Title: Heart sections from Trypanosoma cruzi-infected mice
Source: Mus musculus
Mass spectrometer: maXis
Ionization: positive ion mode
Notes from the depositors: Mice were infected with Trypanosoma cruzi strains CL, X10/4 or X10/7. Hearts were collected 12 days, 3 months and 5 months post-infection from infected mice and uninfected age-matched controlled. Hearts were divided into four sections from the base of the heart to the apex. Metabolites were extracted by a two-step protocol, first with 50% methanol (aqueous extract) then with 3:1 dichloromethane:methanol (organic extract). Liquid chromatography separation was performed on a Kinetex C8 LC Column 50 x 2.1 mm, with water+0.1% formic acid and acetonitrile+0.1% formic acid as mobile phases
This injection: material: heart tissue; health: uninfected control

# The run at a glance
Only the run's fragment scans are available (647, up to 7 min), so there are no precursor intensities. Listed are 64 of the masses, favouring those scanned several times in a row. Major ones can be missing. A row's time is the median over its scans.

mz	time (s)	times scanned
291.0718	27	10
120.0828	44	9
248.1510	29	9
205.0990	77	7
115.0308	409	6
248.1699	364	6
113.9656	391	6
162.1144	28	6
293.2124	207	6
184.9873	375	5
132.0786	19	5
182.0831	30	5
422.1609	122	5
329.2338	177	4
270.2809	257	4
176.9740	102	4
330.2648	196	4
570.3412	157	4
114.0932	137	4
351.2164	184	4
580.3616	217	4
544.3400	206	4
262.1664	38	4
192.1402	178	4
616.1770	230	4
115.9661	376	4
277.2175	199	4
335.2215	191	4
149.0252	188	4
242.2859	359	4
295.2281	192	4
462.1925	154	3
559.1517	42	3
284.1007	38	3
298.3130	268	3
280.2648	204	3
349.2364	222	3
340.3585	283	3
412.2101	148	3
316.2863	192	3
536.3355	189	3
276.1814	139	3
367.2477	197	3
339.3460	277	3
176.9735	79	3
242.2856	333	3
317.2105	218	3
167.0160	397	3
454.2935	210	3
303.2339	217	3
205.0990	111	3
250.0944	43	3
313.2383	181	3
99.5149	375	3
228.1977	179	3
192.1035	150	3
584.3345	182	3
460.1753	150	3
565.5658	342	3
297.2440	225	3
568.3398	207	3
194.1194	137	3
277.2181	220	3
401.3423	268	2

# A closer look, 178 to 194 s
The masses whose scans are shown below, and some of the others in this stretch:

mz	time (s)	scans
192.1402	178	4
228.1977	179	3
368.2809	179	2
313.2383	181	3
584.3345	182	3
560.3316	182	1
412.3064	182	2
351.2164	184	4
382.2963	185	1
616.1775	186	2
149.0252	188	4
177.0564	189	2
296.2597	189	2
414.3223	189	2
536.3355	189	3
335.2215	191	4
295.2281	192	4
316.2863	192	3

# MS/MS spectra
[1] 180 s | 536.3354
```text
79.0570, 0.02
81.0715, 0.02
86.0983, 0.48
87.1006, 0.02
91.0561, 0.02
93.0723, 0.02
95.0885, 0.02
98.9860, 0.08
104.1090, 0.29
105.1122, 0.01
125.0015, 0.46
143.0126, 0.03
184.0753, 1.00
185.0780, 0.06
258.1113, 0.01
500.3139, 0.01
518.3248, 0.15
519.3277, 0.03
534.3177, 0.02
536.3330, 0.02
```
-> C26H51NO8P+; most likely C26H50NO8P as [M+H]+. No structure assigned.
Assigned peaks: 125.0015 = C2H6O4P+; 518.3248 = C26H49NO7P+ (loss of H2O); 536.3330 = C26H51NO8P+ precursor

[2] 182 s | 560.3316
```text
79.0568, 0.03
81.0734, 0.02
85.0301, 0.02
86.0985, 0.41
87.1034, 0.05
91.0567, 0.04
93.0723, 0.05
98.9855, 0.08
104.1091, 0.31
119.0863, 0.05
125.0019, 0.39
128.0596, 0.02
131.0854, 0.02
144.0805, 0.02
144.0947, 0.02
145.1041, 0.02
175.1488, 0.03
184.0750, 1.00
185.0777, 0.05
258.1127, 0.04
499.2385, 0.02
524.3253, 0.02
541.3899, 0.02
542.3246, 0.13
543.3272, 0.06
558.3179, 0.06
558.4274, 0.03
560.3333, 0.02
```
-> C28H51NO8P+; most likely C28H50NO8P as [M+H]+. No structure assigned.
Assigned peaks: 98.9855 = H4O4P+; 119.0863 = C9H11+; 542.3246 = C28H49NO7P+ (loss of H2O); 560.3333 = C28H51NO8P+ precursor

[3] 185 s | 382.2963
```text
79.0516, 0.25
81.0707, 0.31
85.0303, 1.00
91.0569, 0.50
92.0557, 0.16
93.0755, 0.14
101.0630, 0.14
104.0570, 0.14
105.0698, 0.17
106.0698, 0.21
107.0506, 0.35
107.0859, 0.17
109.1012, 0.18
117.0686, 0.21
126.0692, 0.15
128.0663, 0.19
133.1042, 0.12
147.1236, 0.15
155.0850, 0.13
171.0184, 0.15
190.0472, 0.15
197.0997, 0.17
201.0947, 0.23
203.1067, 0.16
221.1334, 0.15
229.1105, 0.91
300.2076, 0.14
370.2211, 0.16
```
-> Tentative composition C22H40NO4+. Much of the strong signal is not assigned to this ion.

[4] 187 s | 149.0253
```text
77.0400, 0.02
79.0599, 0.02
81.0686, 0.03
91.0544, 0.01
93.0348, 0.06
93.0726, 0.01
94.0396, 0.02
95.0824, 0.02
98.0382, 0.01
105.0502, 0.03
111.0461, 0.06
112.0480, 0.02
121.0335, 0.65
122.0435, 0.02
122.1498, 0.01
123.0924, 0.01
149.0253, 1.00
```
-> Tentative formulas, best first: C5H9O3S+, score 0.10.

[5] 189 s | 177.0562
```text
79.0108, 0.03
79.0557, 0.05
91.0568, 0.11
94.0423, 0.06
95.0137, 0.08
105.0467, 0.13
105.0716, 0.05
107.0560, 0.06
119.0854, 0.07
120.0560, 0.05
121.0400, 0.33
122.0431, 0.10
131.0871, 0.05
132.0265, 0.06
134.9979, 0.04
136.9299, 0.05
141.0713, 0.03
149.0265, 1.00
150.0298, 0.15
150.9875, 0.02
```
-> Ion formula C10H9O3+; adduct and structure open. A better scan would help confirm this. Much of the strong signal is not assigned to this ion.

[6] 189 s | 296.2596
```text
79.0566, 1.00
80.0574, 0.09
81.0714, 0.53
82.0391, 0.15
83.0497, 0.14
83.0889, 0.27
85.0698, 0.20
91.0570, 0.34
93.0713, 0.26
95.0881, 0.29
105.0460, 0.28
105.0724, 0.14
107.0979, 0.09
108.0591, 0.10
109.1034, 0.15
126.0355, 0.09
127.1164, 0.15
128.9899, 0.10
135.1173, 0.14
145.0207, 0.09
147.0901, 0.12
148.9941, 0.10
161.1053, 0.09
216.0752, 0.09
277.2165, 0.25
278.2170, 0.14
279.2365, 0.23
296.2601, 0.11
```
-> Ion formula C18H34NO2+; adduct and structure open. Much of the strong signal is not assigned to this ion.

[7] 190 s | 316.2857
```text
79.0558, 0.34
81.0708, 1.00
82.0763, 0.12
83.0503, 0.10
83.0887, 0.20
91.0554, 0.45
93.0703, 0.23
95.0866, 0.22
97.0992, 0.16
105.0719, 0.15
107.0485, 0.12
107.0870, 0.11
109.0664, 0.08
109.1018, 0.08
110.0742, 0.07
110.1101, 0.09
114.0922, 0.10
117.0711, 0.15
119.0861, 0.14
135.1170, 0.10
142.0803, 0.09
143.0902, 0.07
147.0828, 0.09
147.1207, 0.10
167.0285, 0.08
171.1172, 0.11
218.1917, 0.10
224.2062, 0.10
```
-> Tentative composition C18H38NO3+. A better scan would help confirm this.
Assigned peaks: 79.0558 = C6H7+; 81.0708 = C6H9+; 83.0503 = C5H7O+; 91.0554 = C7H7+; 93.0703 = C7H9+; 95.0866 = C7H11+; 107.0485 = C7H7O+; 107.0870 = C8H11+; 109.0664 = C7H9O+; 109.1018 = C8H13+; 114.0922 = C6H12NO+; 117.0711 = C9H9+; 119.0861 = C9H11+; 135.1170 = C10H15+; 218.1917 = C15H24N+

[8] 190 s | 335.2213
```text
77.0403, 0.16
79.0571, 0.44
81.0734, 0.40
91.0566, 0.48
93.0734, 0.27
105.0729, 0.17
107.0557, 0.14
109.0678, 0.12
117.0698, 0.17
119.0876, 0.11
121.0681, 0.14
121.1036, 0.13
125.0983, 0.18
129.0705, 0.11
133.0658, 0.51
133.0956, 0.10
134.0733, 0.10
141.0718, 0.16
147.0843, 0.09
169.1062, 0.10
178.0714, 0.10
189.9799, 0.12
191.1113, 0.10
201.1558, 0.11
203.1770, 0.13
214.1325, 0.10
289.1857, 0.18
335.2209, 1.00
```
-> Ion formula C20H31O4+; adduct and structure open. Much of the strong signal is not assigned to this ion.

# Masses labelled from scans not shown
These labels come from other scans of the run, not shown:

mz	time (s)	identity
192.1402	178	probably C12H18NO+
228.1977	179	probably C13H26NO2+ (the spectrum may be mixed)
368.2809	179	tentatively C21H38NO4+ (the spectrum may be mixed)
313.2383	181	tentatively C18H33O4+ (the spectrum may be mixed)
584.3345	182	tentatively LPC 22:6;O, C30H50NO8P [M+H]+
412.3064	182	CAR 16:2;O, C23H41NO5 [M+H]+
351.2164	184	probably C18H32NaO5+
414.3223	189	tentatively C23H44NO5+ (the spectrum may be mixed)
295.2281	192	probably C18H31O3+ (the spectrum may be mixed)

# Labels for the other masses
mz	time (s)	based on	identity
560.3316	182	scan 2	probably C28H50NO8P [M+H]+
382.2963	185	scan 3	tentatively C22H40NO4+ (the spectrum may be mixed)
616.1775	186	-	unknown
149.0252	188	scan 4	unknown
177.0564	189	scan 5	probably C10H9O3+ (the spectrum may be mixed)
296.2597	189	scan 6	probably C18H34NO2+ (the spectrum may be mixed)
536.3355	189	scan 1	probably C26H50NO8P [M+H]+
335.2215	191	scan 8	probably C20H31O4+ (the spectrum may be mixed)
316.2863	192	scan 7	tentatively C18H38NO3+